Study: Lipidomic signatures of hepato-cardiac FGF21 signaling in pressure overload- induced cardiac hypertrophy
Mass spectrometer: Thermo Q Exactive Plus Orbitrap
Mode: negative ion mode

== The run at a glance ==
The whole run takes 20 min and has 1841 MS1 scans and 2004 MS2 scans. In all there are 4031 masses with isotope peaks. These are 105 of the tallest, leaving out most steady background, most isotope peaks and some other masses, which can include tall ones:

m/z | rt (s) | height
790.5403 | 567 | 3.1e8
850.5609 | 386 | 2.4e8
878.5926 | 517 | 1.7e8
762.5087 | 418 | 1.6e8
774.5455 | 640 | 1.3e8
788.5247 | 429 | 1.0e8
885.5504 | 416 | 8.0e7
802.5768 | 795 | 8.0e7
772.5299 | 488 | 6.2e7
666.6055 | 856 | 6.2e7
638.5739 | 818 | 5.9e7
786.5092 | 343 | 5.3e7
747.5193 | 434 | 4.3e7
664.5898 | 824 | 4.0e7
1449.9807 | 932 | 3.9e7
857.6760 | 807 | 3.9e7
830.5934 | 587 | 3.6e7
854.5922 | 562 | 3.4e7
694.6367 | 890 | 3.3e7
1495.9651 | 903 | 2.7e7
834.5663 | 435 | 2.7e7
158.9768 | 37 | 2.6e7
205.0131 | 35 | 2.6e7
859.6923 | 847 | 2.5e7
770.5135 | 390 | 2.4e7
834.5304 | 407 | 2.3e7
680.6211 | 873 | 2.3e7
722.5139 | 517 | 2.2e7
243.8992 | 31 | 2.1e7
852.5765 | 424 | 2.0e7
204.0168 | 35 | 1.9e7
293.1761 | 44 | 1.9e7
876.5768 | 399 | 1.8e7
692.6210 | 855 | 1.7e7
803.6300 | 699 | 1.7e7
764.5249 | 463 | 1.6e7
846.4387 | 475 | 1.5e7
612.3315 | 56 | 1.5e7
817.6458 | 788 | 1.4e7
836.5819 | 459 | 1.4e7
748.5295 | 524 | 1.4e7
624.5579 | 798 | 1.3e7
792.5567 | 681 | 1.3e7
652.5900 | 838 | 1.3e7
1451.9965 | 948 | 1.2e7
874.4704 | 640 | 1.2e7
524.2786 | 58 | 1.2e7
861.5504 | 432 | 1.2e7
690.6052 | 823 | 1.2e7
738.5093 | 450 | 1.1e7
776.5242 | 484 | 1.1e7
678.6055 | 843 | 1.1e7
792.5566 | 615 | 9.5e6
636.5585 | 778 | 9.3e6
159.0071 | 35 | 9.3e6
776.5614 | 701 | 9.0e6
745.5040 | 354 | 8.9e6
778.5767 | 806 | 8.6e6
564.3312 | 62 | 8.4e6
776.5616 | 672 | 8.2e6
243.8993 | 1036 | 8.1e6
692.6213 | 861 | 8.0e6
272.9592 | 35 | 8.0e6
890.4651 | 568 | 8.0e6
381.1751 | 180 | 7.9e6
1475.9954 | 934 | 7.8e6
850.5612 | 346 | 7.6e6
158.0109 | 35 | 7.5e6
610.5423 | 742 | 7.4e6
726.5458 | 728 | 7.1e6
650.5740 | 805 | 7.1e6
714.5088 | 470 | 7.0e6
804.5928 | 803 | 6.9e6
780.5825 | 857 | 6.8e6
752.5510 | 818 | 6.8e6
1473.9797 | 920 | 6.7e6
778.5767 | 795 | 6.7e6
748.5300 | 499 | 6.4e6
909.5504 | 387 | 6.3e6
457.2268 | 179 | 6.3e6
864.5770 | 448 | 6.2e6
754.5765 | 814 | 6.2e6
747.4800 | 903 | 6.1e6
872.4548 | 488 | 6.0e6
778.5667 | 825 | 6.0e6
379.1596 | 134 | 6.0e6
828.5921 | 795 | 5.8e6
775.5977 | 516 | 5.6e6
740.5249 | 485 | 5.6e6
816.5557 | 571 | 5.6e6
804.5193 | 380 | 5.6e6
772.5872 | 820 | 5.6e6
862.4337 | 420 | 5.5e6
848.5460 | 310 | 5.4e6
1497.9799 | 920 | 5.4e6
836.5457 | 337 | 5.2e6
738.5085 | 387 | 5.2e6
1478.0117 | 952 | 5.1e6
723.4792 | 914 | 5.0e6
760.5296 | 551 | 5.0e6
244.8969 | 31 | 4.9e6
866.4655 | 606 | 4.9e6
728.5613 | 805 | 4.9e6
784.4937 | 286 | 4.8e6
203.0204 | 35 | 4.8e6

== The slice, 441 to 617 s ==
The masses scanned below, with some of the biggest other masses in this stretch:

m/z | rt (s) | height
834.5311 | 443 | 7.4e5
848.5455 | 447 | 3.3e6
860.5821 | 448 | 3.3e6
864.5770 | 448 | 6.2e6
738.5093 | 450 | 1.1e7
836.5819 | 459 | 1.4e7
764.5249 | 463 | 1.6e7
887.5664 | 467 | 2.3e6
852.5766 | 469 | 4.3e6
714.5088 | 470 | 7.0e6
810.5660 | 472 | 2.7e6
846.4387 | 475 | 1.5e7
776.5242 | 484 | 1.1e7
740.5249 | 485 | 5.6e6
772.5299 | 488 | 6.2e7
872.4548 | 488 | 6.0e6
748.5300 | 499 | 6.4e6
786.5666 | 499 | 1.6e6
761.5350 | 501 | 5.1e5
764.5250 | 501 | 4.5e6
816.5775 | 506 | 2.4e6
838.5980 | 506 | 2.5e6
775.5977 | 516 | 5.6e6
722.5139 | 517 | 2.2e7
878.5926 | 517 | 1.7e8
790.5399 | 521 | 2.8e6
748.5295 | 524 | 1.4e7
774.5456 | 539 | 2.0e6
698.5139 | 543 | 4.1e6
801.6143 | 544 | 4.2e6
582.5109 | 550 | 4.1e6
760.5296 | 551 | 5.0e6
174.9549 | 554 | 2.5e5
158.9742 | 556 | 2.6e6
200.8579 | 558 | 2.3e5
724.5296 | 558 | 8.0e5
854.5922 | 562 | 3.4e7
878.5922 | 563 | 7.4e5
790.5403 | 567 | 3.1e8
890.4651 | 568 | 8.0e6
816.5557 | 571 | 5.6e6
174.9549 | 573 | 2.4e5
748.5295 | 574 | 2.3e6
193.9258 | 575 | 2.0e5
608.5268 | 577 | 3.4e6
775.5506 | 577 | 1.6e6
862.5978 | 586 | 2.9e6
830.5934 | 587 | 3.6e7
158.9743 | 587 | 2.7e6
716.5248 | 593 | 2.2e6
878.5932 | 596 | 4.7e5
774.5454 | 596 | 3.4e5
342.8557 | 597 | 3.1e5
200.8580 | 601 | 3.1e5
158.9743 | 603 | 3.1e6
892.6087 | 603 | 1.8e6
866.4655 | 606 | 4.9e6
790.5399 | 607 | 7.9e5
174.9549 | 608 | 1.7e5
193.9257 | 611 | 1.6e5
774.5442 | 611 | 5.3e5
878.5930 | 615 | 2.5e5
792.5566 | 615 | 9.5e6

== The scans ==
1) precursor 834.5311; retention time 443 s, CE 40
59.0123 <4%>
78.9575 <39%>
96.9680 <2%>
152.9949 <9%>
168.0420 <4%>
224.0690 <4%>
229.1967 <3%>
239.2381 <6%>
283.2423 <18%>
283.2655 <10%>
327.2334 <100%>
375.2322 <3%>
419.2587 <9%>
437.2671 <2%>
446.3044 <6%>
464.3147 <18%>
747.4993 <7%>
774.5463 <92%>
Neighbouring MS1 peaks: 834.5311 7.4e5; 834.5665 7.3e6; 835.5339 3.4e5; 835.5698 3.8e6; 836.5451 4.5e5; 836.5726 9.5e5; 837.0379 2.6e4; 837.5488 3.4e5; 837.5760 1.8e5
Ion formula C46H77NO10P-; adduct and structure open. Confidence 0.95.
Peaks:
- m/z 464.3147 C23H47NO6P-
- m/z 446.3044 C23H45NO5P-
- m/z 419.2587 C28H35O3-
- m/z 327.2334 C22H31O2-
- m/z 283.2423 C21H31-
- m/z 239.2381 C16H31O-
- m/z 224.0690 C7H15NO5P-
- m/z 152.9949 C3H6O5P-

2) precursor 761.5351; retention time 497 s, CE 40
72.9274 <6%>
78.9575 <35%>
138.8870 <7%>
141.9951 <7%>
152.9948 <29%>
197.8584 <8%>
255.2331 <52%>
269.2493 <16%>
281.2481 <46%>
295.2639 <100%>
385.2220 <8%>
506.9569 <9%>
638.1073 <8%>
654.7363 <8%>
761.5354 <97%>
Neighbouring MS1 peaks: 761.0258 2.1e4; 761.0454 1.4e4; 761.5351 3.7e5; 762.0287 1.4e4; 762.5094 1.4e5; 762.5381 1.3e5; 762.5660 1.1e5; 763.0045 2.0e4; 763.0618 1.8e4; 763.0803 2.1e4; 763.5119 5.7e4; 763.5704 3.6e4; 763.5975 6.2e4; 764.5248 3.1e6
PG 16:0_19:1, C41H79O10P, [M-H]-; phosphatidylglycerol (or its isomer BMP) by its class-specific fragments.
Peaks:
- m/z 761.5354 C41H78O10P- precursor
- m/z 385.2220 C20H33O7-
- m/z 295.2639 C19H35O2-
- m/z 281.2481 C18H33O2-
- m/z 269.2493 C17H33O2-
- m/z 255.2331 C16H31O2-
- m/z 152.9948 C3H6O5P-

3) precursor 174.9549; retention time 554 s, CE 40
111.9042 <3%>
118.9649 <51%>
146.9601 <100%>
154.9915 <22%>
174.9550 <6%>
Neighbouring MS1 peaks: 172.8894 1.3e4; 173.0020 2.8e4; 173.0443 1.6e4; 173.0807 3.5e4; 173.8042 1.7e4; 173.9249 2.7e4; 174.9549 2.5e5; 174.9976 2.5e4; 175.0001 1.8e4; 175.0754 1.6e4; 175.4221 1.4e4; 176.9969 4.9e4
Reads as inorganic or metal-containing ion. A better scan would help confirm this. Confidence 0.78.

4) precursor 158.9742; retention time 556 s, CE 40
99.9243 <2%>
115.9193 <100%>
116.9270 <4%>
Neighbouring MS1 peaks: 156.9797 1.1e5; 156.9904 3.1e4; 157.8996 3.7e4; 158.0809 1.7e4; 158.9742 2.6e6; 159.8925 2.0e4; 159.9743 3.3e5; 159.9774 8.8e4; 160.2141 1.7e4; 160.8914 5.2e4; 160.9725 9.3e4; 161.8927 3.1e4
Reads as inorganic or metal-containing ion. Confidence 0.80.

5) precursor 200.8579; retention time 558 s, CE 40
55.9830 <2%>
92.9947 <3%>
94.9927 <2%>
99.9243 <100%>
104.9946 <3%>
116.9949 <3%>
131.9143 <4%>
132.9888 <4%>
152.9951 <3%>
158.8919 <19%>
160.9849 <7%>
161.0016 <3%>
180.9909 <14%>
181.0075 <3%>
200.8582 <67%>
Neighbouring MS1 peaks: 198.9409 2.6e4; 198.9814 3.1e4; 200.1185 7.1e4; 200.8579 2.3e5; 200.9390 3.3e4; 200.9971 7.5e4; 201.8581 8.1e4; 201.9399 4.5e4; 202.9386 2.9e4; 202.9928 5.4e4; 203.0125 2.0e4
Reads as inorganic or metal-containing ion. Confidence 0.80.

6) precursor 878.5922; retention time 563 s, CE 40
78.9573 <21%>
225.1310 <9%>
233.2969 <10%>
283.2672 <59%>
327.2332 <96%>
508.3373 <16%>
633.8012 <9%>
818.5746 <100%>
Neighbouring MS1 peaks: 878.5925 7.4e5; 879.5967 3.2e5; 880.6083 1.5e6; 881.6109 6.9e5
Ion formula C49H85NO10P-; adduct and structure open. A better scan would help confirm this.

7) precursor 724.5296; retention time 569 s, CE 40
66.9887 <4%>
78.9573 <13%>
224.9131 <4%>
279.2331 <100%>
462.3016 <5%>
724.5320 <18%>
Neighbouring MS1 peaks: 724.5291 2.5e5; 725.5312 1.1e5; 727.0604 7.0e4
Likely formula C41H76NO7P ([M-H]-, ion C41H75NO7P-). A better scan would help confirm this. Confidence 0.77.
Peaks:
- m/z 724.5320 C41H75NO7P- precursor
- m/z 279.2331 C18H31O2-

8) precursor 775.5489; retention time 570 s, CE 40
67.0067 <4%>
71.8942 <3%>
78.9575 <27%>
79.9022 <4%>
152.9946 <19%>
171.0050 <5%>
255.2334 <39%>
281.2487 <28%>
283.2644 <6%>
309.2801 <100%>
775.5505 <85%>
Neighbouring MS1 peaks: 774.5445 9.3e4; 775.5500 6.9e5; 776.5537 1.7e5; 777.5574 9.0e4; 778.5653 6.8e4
Fragments are those of a phosphatidylglycerol (or its isomer BMP). Mass fits PG 16:0_20:1, C42H81O10P, as [M-H]-.
Peaks:
- m/z 775.5505 C42H80O10P- precursor
- m/z 309.2801 C20H37O2-
- m/z 283.2644 C18H35O2-
- m/z 281.2487 C18H33O2-
- m/z 255.2334 C16H31O2-

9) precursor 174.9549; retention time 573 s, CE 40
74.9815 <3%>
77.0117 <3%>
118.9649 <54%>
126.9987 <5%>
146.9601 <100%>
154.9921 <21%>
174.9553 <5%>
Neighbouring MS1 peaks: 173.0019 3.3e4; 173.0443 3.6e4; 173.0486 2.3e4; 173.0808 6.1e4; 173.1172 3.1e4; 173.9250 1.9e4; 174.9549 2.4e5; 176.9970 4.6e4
Reads as inorganic or metal-containing ion. Confidence 0.80.

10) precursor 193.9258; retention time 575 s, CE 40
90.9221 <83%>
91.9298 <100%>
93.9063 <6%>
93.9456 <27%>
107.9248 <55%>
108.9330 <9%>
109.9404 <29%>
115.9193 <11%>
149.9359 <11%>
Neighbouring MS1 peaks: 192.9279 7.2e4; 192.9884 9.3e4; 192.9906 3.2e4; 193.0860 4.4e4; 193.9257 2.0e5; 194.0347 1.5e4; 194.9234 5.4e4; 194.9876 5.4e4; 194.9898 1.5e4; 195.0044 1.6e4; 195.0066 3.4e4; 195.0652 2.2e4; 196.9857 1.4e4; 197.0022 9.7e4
Reads as inorganic or metal-containing ion. Confidence 0.80.

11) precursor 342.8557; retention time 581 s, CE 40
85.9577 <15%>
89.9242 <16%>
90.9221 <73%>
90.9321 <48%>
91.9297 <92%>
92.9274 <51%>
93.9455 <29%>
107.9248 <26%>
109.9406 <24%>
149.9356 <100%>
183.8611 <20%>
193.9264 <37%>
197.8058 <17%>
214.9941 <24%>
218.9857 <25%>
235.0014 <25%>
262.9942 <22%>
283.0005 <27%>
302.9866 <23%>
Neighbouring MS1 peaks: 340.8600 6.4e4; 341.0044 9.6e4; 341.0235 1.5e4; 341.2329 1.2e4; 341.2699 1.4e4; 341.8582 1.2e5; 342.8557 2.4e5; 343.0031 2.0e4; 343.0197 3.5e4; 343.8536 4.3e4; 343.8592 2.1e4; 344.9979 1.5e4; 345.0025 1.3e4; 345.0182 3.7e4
Reads as inorganic or metal-containing ion. Confidence 0.80.

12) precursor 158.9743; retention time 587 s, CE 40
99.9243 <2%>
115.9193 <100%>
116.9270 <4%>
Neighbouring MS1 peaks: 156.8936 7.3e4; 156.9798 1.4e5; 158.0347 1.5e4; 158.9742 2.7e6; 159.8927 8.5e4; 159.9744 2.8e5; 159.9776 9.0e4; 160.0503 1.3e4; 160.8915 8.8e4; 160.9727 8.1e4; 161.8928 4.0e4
Reads as inorganic or metal-containing ion. Confidence 0.80.

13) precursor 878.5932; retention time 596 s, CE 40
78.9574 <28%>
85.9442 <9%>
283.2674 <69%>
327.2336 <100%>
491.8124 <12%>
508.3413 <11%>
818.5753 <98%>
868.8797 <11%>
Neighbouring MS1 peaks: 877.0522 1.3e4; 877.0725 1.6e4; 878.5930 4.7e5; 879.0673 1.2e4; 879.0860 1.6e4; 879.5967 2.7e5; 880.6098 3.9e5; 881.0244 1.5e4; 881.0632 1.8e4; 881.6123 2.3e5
Tentative composition C49H85NO10P-. A better scan would help confirm this.

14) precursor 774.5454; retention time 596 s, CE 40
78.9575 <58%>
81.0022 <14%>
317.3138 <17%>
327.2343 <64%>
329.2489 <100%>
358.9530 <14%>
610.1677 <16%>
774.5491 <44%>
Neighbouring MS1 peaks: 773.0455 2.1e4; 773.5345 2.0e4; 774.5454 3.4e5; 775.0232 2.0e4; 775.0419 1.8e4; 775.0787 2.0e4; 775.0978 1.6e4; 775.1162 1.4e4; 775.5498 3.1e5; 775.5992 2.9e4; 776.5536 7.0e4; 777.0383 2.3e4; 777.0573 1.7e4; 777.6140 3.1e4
Ion formula C45H77NO7P-; adduct and structure open. A better scan would help confirm this.

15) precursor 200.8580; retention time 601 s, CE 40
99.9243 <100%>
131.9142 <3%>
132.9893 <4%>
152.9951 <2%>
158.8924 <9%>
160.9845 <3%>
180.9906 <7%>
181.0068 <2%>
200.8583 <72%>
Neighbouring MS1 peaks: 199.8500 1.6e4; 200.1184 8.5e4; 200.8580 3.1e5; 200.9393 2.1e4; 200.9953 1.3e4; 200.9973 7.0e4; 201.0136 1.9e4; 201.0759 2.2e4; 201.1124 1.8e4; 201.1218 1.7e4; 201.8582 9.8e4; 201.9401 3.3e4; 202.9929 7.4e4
Reads as inorganic or metal-containing ion. Confidence 0.80.

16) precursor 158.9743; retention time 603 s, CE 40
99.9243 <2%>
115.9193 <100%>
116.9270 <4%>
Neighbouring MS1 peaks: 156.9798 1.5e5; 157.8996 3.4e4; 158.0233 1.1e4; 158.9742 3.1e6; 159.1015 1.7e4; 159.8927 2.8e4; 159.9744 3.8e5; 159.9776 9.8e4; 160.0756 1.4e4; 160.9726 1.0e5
Reads as inorganic or metal-containing ion. Confidence 0.80.

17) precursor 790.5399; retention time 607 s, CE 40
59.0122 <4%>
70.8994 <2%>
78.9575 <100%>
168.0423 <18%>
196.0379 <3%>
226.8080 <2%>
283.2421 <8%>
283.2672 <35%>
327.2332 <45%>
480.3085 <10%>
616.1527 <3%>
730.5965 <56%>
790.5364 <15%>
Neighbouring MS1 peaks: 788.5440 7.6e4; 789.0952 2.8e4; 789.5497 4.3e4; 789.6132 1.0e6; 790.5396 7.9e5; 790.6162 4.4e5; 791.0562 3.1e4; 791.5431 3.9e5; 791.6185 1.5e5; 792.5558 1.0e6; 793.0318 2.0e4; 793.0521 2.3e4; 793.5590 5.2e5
Ion formula C45H77NO8P-; adduct and structure open. Some main peaks are unassigned, so the spectrum may be mixed.

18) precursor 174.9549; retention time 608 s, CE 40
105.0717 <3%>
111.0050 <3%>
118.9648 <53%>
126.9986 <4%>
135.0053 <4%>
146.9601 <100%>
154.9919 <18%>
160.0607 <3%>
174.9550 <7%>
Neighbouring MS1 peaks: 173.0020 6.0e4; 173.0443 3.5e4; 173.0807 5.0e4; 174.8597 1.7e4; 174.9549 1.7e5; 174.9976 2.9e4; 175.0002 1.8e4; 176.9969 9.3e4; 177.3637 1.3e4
Reads as inorganic or metal-containing ion. Confidence 0.80.

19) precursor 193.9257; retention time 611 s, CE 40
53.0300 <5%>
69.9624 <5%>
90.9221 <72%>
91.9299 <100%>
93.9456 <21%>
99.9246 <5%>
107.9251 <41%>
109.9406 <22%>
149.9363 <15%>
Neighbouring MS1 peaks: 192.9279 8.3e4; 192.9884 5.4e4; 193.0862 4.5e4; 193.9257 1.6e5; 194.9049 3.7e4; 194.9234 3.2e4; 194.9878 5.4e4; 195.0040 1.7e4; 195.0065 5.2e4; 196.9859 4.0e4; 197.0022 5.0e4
Reads as inorganic or metal-containing ion. Confidence 0.80.

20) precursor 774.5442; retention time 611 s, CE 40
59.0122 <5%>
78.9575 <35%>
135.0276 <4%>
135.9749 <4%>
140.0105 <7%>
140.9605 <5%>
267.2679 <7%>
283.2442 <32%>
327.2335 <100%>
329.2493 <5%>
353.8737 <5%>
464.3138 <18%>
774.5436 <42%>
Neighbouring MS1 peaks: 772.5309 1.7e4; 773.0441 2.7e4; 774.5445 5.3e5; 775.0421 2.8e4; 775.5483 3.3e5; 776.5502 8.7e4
A weak lead: PE O-40:7, C45H78NO7P, [M-H]-. Confidence 0.57.
Peaks:
- m/z 774.5436 C45H77NO7P- precursor
- m/z 464.3138 C23H47NO6P-
- m/z 329.2493 C22H33O2-
- m/z 327.2335 C22H31O2-

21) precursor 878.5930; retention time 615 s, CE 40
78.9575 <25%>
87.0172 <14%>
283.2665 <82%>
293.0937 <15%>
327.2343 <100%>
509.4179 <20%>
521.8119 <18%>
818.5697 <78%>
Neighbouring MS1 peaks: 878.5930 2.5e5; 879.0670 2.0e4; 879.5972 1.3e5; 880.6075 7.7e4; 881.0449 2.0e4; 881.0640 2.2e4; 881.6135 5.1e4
Ion formula C49H85NO10P-; adduct and structure open.

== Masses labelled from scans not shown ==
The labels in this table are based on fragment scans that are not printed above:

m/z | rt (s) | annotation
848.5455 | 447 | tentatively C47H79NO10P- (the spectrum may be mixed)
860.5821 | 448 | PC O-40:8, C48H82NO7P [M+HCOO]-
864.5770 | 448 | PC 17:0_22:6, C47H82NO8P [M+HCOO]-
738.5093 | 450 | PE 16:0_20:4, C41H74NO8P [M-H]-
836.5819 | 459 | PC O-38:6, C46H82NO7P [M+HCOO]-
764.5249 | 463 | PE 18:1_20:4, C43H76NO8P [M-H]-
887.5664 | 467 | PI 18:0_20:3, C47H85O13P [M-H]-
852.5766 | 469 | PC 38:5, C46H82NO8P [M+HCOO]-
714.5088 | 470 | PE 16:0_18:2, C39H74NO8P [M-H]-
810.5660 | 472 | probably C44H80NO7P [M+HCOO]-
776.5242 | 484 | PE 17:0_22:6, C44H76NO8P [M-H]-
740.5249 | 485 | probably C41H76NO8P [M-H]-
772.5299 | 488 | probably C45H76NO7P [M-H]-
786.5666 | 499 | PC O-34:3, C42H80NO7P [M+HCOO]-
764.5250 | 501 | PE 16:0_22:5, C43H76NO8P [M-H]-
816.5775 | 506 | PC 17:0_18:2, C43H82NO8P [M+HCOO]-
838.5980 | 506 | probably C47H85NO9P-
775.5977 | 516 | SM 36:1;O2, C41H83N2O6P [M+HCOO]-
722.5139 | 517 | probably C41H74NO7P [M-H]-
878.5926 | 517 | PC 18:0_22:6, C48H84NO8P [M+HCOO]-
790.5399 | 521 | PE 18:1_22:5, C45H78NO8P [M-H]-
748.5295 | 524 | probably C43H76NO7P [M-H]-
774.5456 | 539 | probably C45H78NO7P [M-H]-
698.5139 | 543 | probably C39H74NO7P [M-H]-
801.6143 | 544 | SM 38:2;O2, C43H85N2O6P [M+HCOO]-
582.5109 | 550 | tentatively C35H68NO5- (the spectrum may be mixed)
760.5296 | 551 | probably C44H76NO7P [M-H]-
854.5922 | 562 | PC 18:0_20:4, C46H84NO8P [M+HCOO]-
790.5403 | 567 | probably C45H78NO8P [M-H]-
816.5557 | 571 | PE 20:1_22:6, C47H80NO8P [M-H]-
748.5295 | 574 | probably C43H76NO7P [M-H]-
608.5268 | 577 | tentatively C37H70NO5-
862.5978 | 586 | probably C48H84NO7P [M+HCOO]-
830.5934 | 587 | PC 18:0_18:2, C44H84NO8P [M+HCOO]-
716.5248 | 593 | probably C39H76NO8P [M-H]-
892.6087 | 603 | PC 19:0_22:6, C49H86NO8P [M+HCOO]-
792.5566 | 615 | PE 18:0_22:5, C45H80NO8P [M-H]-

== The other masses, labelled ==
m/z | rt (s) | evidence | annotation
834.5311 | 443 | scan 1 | C46H77NO10P-
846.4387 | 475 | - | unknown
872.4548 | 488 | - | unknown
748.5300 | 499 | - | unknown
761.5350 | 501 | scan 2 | PG 16:0_19:1 or its isomer BMP, C41H79O10P [M-H]-
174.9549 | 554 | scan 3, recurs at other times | probably an inorganic or metal-containing ion (perhaps background, or a peak's tail)
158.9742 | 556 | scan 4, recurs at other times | probably an inorganic or metal-containing ion (perhaps background, or a peak's tail)
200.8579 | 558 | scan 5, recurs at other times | probably an inorganic or metal-containing ion (perhaps background, or a peak's tail)
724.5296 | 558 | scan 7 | probably C41H76NO7P [M-H]-
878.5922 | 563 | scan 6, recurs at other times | probably C49H85NO10P- (perhaps background, or a peak's tail)
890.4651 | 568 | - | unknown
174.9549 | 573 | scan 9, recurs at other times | probably an inorganic or metal-containing ion (perhaps background, or a peak's tail)
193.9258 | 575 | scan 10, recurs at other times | probably an inorganic or metal-containing ion (perhaps background, or a peak's tail)
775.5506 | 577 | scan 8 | PG 16:0_20:1 or its isomer BMP, C42H81O10P [M-H]-
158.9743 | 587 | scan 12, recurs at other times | probably an inorganic or metal-containing ion (perhaps background, or a peak's tail)
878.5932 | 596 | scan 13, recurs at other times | tentatively C49H85NO10P- (perhaps background, or a peak's tail)
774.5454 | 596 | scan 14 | probably C45H77NO7P-
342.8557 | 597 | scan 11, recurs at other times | probably an inorganic or metal-containing ion (perhaps background, or a peak's tail)
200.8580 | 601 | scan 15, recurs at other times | probably an inorganic or metal-containing ion (perhaps background, or a peak's tail)
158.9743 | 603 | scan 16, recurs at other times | probably an inorganic or metal-containing ion (perhaps background, or a peak's tail)
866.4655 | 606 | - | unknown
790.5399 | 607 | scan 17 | probably C45H77NO8P- (the spectrum may be mixed)
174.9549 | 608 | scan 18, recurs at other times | probably an inorganic or metal-containing ion (perhaps background, or a peak's tail)
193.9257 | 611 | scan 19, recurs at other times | probably an inorganic or metal-containing ion (perhaps background, or a peak's tail)
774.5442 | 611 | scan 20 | tentatively PE O-40:7, C45H78NO7P [M-H]-
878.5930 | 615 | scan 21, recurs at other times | probably C49H85NO10P- (perhaps background, or a peak's tail)